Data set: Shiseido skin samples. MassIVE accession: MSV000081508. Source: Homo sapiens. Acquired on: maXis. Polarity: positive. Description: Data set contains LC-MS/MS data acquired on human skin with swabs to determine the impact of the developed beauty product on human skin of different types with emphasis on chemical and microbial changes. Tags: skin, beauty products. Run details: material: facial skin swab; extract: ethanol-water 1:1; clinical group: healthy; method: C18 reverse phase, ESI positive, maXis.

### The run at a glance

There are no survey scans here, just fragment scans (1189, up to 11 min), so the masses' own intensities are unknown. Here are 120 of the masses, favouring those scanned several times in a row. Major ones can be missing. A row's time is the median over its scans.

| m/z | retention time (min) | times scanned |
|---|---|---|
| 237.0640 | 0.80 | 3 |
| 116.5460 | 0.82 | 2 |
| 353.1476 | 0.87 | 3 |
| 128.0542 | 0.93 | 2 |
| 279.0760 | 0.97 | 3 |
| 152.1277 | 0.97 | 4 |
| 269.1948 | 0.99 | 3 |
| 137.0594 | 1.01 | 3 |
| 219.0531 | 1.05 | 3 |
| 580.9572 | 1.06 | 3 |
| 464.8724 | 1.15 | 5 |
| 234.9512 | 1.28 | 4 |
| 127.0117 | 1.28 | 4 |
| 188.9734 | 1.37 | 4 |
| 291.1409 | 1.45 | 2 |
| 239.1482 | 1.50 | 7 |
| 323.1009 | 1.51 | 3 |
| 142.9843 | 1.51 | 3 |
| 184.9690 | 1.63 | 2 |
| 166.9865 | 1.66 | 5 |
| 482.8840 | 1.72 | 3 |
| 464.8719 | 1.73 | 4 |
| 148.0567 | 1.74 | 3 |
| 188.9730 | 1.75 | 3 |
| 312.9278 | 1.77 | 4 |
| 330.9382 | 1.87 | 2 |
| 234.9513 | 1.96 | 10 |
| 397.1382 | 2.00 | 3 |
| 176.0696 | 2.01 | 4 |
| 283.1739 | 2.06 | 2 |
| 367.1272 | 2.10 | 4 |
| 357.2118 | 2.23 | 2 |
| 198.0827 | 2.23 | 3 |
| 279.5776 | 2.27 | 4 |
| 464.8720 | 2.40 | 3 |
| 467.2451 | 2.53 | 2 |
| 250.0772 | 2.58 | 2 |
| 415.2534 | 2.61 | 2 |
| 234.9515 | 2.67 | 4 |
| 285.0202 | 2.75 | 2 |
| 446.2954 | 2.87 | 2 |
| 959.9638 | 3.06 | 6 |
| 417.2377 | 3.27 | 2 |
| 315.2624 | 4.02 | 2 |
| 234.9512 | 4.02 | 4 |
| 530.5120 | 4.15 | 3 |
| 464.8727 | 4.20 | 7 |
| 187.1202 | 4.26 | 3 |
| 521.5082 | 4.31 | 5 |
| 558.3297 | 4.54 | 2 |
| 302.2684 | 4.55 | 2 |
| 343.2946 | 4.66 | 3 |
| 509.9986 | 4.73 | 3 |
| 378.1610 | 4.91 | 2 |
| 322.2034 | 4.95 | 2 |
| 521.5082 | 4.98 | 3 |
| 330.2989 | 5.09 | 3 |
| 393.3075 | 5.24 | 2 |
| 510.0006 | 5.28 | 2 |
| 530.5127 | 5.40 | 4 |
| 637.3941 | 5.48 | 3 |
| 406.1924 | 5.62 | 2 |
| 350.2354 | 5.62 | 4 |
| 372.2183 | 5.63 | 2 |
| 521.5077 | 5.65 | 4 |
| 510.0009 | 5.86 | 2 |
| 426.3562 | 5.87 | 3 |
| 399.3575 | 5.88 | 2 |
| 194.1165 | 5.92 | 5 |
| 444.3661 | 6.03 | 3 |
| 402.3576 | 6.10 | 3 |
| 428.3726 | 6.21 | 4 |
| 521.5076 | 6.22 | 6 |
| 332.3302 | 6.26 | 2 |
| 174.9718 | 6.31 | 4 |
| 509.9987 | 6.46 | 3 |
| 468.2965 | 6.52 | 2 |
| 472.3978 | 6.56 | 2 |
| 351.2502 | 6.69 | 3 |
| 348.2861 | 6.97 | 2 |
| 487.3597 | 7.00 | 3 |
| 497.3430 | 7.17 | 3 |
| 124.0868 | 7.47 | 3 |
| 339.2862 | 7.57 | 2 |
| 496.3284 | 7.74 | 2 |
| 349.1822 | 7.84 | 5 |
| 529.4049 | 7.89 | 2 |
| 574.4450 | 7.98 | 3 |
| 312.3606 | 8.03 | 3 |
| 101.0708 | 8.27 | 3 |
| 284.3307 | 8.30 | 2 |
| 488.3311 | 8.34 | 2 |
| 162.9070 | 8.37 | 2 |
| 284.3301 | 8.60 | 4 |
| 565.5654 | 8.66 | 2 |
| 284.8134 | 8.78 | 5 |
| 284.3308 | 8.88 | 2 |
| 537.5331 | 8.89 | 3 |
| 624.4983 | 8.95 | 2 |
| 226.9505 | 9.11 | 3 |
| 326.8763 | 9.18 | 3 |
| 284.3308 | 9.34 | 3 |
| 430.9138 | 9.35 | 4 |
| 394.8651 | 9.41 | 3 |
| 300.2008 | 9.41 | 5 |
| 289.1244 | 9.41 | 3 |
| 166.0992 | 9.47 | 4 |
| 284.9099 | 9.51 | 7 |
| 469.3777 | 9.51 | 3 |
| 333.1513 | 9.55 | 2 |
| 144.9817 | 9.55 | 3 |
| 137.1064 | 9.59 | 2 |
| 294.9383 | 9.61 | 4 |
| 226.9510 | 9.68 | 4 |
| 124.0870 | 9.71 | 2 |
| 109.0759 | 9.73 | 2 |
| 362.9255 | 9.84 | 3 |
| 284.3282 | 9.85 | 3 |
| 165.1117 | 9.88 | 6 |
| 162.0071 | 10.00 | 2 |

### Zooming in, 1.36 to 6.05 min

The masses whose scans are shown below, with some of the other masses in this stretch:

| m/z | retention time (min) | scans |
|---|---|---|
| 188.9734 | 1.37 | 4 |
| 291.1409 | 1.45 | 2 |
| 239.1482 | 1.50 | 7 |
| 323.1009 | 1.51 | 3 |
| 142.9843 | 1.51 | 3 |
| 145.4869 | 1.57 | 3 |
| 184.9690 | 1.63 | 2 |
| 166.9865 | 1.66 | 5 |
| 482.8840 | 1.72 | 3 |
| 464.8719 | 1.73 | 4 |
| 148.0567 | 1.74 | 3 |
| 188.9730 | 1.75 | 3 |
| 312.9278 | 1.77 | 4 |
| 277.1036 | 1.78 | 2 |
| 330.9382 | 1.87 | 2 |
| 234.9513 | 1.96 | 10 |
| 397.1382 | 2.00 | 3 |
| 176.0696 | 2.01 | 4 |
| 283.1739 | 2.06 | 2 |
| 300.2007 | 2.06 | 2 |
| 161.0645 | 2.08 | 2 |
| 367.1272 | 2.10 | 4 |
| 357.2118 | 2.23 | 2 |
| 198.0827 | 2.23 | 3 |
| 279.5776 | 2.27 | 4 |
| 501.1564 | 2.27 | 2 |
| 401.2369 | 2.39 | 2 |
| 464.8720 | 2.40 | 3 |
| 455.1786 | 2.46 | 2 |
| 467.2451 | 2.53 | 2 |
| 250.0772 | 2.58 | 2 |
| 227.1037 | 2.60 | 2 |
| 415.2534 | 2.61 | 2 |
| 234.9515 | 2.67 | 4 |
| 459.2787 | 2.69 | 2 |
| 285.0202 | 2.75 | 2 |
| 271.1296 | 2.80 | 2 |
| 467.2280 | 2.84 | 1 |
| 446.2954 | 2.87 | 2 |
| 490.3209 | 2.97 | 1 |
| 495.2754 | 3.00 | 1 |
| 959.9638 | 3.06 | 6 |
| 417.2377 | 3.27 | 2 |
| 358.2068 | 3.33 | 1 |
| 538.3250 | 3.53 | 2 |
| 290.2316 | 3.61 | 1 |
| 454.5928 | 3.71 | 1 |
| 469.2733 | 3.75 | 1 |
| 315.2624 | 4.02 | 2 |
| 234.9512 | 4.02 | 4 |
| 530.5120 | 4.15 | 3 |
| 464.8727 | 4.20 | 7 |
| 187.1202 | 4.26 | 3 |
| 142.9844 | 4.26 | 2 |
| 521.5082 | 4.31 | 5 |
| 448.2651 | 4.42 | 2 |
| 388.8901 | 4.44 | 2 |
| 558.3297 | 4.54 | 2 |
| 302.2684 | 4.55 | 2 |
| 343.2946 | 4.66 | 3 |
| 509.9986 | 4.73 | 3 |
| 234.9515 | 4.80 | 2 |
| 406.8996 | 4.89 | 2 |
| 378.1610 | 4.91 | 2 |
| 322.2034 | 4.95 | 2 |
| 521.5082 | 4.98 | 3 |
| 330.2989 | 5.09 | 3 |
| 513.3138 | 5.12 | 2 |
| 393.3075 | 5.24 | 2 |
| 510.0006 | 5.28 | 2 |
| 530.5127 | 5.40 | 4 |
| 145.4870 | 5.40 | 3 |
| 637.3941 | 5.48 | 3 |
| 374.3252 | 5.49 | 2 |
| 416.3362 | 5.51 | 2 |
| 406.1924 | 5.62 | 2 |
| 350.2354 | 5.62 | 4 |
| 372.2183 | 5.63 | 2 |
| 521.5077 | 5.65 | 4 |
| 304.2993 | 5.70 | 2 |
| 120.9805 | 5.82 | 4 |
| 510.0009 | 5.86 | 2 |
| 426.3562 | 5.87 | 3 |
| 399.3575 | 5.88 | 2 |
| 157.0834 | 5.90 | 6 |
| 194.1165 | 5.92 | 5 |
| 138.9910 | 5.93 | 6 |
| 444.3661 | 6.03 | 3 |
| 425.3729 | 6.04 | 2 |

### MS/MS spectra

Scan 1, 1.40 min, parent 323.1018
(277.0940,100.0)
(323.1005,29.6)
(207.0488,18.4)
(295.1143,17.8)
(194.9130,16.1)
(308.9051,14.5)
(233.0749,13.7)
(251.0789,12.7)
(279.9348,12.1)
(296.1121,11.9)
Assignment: Best ion formula, uncertain: C18H15N2O4+. A better scan would help confirm this.

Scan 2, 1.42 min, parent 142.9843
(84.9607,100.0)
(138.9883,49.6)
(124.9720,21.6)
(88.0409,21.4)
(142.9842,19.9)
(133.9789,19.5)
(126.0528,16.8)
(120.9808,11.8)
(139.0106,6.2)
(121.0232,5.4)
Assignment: Reads as inorganic or metal-containing ion. Estimated probability 0.80.

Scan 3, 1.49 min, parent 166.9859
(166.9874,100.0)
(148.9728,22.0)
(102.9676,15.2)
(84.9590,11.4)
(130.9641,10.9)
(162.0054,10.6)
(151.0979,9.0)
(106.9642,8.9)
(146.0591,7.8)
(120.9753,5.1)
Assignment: Reads as inorganic or metal-containing ion. Estimated probability 0.80.

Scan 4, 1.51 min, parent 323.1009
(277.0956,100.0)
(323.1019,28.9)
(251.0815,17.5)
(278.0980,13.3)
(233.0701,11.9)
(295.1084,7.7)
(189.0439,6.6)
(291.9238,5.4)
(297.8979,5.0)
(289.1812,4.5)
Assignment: Best ion formula, uncertain: C18H15N2O4+. A better scan would help confirm this. Estimated probability 0.68.

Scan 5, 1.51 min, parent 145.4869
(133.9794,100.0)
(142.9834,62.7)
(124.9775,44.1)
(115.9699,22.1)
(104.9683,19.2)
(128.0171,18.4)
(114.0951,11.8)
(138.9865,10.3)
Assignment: Reads as inorganic or metal-containing ion. Estimated probability 0.80.

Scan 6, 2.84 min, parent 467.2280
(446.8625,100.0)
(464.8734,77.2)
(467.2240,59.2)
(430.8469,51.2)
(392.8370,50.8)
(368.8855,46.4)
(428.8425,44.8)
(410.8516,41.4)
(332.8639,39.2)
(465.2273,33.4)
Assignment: Best ion formula, uncertain: C19H40KO10+. This ion alone may not settle the call. Some main peaks are unassigned, so the spectrum may be mixed.

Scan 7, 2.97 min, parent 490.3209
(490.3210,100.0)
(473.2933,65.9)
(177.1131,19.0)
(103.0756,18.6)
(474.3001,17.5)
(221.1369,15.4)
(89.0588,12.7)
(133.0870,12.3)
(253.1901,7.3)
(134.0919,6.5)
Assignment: Tentatively COCCOCCOCCOCCOCCOCCOCCOCCOCCOCCO (C21H44O11, [M+NH4]+). A better scan would help confirm this. Estimated probability 0.60.
Chance of each structure for C21H44O11 [M+NH4]+:
  COCCOCCOCCOCCOCCOCCOCCOCCOCCOCCO (0.60)
  something else (0.40)

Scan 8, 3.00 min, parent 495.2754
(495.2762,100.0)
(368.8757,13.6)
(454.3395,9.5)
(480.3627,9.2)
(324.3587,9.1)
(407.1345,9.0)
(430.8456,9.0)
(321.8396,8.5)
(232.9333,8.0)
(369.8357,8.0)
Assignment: Elutes with scan 7, and together they fit one molecule, C21H44O11, as [M+NH4]+ there and [M+Na]+ here. That would make the ion C21H44NaO11+.

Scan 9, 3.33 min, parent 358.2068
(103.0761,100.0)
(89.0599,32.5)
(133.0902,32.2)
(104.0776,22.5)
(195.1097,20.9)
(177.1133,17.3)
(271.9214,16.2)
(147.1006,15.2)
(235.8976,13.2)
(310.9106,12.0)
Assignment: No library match. Candidate ion formulas, none certain: C14H32NO9+ 0.09. Fragments with one fitting formula: 89.0599 C4H9O2+. Often a marker: 89.0599 (polyethylene glycol unit); isomers are possible.

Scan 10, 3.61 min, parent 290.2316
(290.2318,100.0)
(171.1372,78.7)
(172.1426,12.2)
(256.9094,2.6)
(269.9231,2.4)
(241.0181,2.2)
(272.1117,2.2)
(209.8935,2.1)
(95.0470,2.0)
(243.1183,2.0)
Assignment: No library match. Candidate ion formulas, none certain: C15H32NO4+ 0.11.

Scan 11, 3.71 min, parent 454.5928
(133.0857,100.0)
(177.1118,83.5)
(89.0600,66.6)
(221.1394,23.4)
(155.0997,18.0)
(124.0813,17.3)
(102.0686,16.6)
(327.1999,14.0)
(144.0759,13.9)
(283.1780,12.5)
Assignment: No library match. No confident formula. Fragments with one fitting formula: 89.0600 C4H9O2+. Often a marker: 89.0600 (polyethylene glycol unit); isomers are possible.

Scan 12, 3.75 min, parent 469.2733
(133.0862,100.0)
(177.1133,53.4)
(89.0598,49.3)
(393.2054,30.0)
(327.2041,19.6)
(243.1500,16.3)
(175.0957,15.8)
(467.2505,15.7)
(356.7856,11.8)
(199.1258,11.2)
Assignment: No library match. Candidate ion formulas, none certain: C24H41N2O5S+ 0.10. Fragments with one fitting formula: 89.0598 C4H9O2+. Often a marker: 89.0598 (polyethylene glycol unit); isomers are possible.

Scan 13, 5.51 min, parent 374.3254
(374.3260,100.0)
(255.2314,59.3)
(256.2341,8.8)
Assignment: Tentatively bis(2-hydroxyethyl)-methyl-(2-tetradecanoyloxyethyl)azanium, CCCCCCCCCCCCCC(=O)OCC[N+](C)(CCO)CCO or a related isomer (C21H44NO4, [M]+). Estimated probability 0.60.

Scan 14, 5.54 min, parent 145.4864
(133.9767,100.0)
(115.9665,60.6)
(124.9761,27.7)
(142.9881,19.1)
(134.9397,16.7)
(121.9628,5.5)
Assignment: Reads as inorganic or metal-containing ion. Estimated probability 0.80.

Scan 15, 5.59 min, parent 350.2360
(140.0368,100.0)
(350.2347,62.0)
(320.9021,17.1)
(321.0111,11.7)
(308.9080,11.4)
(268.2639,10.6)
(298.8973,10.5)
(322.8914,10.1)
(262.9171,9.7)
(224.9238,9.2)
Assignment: Tentatively 2-[methyl(tetradecanoyl)amino]ethanesulfonic acid, CCCCCCCCCCCCCC(=O)N(C)CCS(=O)(=O)O or a related isomer (C17H35NO4S, [M+H]+). Estimated probability 0.67. Class: Fatty Acyls. A better scan would help confirm this.

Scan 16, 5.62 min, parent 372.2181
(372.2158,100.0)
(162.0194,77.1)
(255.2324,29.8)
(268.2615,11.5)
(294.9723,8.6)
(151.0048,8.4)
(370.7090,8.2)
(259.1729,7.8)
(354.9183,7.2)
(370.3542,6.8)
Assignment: Appears at about the same time as scan 15, and together they fit one molecule, C17H35NO4S, as [M+H]+ there and [M+Na]+ here. Tentatively 2-[methyl(tetradecanoyl)amino]ethanesulfonic acid, CCCCCCCCCCCCCC(=O)N(C)CCS(=O)(=O)O or a related isomer (C17H35NO4S, [M+Na]+). Estimated probability 0.60.

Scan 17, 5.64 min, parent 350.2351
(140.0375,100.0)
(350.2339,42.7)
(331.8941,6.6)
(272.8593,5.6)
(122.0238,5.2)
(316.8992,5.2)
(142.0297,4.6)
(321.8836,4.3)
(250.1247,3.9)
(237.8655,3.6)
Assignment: Best ion formula, uncertain: C17H36NO4S+. Estimated probability 0.53.
Chance of each structure for C17H35NO4S [M+H]+:
  2-[methyl(tetradecanoyl)amino]ethanesulfonic acid, CCCCCCCCCCCCCC(=O)N(C)CCS(=O)(=O)O (0.46)
  something else (0.54)

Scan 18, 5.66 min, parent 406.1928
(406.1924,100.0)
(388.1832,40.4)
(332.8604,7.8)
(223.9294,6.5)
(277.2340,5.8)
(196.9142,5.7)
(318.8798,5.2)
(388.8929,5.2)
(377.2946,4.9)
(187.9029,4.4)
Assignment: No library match. No confident formula. Mass differences fit H2O to 388.1832.

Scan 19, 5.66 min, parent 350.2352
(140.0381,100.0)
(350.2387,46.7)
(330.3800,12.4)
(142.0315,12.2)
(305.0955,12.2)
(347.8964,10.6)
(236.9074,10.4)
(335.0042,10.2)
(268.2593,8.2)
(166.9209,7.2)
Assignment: Tentatively 2-[methyl(tetradecanoyl)amino]ethanesulfonic acid, CCCCCCCCCCCCCC(=O)N(C)CCS(=O)(=O)O or a related isomer (C17H35NO4S, [M+H]+). Estimated probability 0.66. Class: Fatty Acyls. A better scan would help confirm this.

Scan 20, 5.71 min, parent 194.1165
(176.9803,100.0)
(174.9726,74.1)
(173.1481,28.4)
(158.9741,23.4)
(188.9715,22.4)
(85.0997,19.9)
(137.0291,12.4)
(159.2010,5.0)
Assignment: Best ion formula, uncertain: C11H16NO2+. Some main peaks are unassigned, so the spectrum may be mixed.

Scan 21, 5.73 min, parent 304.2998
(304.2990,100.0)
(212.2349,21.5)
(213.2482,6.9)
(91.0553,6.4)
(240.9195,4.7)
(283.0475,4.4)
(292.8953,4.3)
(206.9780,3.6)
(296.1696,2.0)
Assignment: Best ion formula, uncertain: C21H38N+.

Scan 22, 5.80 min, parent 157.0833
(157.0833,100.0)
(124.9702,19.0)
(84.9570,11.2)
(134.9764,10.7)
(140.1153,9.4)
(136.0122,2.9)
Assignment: Reads as inorganic or metal-containing ion. A better scan would help confirm this. Estimated probability 0.56.

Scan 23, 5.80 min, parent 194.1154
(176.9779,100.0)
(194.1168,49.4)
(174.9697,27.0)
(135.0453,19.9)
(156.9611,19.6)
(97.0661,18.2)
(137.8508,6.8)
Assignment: Reads as inorganic or metal-containing ion. A better scan would help confirm this. Estimated probability 0.52.

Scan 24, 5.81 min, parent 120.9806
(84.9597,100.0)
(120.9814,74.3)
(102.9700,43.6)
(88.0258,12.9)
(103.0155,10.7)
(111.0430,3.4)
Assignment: Reads as inorganic or metal-containing ion. A better scan would help confirm this. Estimated probability 0.72.

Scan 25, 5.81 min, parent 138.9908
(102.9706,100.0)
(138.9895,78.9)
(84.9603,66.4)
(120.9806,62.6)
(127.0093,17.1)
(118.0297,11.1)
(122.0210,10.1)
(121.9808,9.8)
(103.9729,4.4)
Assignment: Likely calcium adduct ion: CaCH7O5+. Estimated probability 0.79.

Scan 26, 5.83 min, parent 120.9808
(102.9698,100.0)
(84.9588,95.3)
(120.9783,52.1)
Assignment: Reads as inorganic or metal-containing ion. A better scan would help confirm this. Estimated probability 0.75.

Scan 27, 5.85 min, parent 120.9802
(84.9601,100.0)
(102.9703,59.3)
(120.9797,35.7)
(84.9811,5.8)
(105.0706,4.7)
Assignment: Likely calcium adduct ion: CaCH5O4+. A better scan would help confirm this. Estimated probability 0.78.

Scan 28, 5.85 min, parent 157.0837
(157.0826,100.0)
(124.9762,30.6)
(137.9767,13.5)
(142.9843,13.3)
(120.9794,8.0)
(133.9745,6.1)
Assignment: Reads as inorganic or metal-containing ion. A better scan would help confirm this. Estimated probability 0.58.

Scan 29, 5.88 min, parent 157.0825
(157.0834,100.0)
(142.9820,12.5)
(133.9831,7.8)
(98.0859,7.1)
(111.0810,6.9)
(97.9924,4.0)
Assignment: Reads as inorganic or metal-containing ion. A better scan would help confirm this. Estimated probability 0.70.

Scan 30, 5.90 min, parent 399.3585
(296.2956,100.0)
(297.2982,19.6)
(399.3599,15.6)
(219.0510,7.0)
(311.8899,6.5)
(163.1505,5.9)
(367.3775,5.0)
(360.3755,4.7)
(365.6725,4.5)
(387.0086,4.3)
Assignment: Best ion formula, uncertain: C23H47N2O3+. Estimated probability 0.69. Class: Carboxylic acids and derivatives.
Chance of each structure for C23H46N2O3 [M+H]+:
  pendecamaine, CCCCCCCCCCCCCCCC(=O)NCCC[N+](C)(C)CC(=O)[O-] (0.49)
  something else (0.51)

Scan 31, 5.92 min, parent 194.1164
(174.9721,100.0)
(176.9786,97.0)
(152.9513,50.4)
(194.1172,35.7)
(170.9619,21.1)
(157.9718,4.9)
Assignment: Best ion formula, uncertain: C11H16NO2+. A better scan would help confirm this. Some main peaks are unassigned, so the spectrum may be mixed.

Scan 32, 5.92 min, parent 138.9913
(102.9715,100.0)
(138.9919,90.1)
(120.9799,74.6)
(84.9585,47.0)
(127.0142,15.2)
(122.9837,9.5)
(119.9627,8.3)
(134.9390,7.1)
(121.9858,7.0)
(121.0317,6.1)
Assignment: Likely calcium adduct ion: CaCH7O5+. Estimated probability 0.79.

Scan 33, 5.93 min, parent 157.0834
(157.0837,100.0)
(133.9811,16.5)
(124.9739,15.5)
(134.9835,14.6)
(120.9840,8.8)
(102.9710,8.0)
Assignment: Reads as inorganic or metal-containing ion. A better scan would help confirm this. Estimated probability 0.59.

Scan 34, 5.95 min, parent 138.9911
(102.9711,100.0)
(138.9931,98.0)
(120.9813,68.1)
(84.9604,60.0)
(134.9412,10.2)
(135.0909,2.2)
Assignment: Likely calcium adduct ion: CaCH7O5+. Estimated probability 0.79.

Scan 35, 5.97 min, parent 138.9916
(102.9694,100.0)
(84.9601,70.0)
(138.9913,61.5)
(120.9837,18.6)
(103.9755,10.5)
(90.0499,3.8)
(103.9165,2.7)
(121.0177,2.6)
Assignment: Likely calcium adduct ion: CaCH7O5+. Estimated probability 0.79.

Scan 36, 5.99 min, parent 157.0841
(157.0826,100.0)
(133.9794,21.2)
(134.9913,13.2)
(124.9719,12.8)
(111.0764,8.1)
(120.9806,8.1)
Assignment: Reads as inorganic or metal-containing ion. A better scan would help confirm this. Estimated probability 0.72.

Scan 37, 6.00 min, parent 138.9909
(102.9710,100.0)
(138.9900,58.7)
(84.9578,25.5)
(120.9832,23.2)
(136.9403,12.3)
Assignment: Likely calcium adduct ion: CaCH7O5+. Estimated probability 0.79.

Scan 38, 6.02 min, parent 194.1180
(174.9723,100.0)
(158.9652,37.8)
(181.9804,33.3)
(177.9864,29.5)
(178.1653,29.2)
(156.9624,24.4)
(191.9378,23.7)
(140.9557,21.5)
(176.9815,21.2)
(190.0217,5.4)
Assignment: Best ion formula, uncertain: C11H16NO2+. A better scan would help confirm this. Some main peaks are unassigned, so the spectrum may be mixed.

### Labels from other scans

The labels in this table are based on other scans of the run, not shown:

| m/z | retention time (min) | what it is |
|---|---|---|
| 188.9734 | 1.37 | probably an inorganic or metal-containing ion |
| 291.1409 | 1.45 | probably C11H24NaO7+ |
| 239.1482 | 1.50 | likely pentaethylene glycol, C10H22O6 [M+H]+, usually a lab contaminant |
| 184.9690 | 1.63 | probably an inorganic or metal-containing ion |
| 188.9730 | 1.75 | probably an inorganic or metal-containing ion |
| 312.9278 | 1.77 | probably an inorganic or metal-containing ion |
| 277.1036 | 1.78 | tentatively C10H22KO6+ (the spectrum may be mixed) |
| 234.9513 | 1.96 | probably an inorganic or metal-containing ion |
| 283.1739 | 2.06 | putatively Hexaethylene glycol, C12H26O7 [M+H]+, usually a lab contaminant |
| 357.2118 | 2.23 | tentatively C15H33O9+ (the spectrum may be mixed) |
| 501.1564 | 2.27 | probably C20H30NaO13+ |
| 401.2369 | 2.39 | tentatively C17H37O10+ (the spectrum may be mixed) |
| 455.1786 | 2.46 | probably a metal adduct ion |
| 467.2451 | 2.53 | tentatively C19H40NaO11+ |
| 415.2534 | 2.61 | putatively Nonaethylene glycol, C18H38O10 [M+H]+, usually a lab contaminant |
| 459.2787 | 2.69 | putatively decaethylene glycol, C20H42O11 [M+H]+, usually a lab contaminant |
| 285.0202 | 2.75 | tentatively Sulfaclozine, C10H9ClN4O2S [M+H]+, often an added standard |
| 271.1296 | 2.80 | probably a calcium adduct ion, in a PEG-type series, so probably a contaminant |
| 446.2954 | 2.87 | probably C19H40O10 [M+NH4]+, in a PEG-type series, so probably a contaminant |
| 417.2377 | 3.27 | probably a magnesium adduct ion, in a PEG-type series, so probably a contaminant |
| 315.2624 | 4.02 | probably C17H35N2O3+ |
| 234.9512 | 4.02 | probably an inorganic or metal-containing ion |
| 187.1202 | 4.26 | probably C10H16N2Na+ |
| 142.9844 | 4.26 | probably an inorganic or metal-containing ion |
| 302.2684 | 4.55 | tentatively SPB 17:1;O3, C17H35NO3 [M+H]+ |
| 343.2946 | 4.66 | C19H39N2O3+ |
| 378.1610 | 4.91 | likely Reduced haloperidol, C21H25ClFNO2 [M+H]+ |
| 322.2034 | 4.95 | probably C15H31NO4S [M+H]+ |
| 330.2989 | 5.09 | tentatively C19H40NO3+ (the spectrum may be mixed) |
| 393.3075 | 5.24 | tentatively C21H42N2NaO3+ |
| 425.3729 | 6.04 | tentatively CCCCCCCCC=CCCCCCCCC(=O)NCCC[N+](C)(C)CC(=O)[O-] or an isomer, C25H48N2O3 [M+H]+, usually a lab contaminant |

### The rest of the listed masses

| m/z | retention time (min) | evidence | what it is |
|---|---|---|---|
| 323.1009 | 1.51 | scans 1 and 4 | tentatively C18H15N2O4+ |
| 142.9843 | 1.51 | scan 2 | probably an inorganic or metal-containing ion |
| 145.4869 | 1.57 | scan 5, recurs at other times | probably an inorganic or metal-containing ion (perhaps background, or a peak's tail) |
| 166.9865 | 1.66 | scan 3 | probably an inorganic or metal-containing ion |
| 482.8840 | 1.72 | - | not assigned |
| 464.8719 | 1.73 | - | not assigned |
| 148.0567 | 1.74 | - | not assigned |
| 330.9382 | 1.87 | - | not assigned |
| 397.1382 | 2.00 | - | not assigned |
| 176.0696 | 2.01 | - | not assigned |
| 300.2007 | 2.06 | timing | probably [M+NH4]+ of the molecule that gives 283.1739 (putatively Hexaethylene glycol), usually a lab contaminant |
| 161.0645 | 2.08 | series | probably a PEG-type polymer or detergent, one of a series with steps of C2H4O |
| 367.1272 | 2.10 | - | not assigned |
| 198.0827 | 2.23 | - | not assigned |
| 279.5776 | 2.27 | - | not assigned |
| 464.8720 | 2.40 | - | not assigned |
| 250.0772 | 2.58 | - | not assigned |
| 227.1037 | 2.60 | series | probably a PEG-type polymer or detergent, one of a series with steps of C2H4O |
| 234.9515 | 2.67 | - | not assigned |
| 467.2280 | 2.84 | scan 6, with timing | probably [M+K]+ of the molecule that gives 446.2954 (C19H40O10), in a PEG-type series, so probably a contaminant |
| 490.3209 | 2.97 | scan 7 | tentatively COCCOCCOCCOCCOCCOCCOCCOCCOCCOCCO, C21H44O11 [M+NH4]+, usually a lab contaminant |
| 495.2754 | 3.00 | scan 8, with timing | probably [M+Na]+ of the molecule that gives 490.3209 (tentatively COCCOCCOCCOCCOCCOCCOCCOCCOCCOCCO), usually a lab contaminant |
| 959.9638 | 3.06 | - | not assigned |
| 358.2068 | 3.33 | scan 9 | not assigned |
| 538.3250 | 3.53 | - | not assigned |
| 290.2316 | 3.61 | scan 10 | not assigned |
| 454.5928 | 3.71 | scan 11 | not assigned |
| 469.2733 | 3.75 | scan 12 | not assigned |
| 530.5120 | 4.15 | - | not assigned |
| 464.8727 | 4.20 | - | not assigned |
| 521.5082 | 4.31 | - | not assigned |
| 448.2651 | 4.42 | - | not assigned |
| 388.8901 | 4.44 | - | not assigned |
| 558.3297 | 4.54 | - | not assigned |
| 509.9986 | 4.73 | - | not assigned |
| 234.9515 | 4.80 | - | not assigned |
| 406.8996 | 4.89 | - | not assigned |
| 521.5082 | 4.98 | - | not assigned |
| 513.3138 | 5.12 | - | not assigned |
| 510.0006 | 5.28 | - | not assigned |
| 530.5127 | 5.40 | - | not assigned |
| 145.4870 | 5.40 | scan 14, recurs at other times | probably an inorganic or metal-containing ion (perhaps background, or a peak's tail) |
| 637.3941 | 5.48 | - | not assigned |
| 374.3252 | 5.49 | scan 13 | tentatively bis(2-hydroxyethyl)-methyl-(2-tetradecanoyloxyethyl)azanium or an isomer, C21H44NO4 [M]+, usually a lab contaminant |
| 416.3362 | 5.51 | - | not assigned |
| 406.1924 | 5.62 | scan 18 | not assigned |
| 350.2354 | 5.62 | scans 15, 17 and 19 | tentatively 2-[methyl(tetradecanoyl)amino]ethanesulfonic acid or an isomer, C17H35NO4S [M+H]+ |
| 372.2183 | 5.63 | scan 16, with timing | probably [M+Na]+ of the molecule that gives 350.2354 (C17H35NO4S) |
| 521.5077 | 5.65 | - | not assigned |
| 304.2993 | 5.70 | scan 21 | tentatively C21H38N+ |
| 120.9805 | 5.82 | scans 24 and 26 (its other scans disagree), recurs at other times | probably an inorganic or metal-containing ion (perhaps background, or a peak's tail) |
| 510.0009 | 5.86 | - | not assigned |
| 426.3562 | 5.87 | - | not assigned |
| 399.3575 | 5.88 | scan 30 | tentatively C23H47N2O3+ |
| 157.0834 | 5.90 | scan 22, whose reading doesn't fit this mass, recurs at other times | not assigned (perhaps background, or a peak's tail) |
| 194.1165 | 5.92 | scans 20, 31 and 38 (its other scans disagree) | tentatively C11H16NO2+ (the spectrum may be mixed) |
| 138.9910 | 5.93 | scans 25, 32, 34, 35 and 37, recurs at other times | probably a calcium adduct ion (perhaps background, or a peak's tail) |
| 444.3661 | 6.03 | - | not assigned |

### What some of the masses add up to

- At 2.06 min, 2 masses probably come from one molecule, putatively Hexaethylene glycol (C12H26O7), usually a lab contaminant: 283.1739 [M+H]+ and 300.2007 [M+NH4]+.
- At 2.87 min, 2 masses probably come from one molecule, C19H40O10, in a PEG-type series, so probably a contaminant: 446.2954 [M+NH4]+ and 467.2280 [M+K]+.
- At 2.97 min, 2 masses probably come from one molecule, tentatively COCCOCCOCCOCCOCCOCCOCCOCCOCCOCCO (C21H44O11), usually a lab contaminant: 490.3209 [M+NH4]+ and 495.2754 [M+Na]+.
- At 5.62 min, 2 masses probably come from one molecule, tentatively 2-[methyl(tetradecanoyl)amino]ethanesulfonic acid or an isomer (C17H35NO4S): 350.2354 [M+H]+ and 372.2183 [M+Na]+.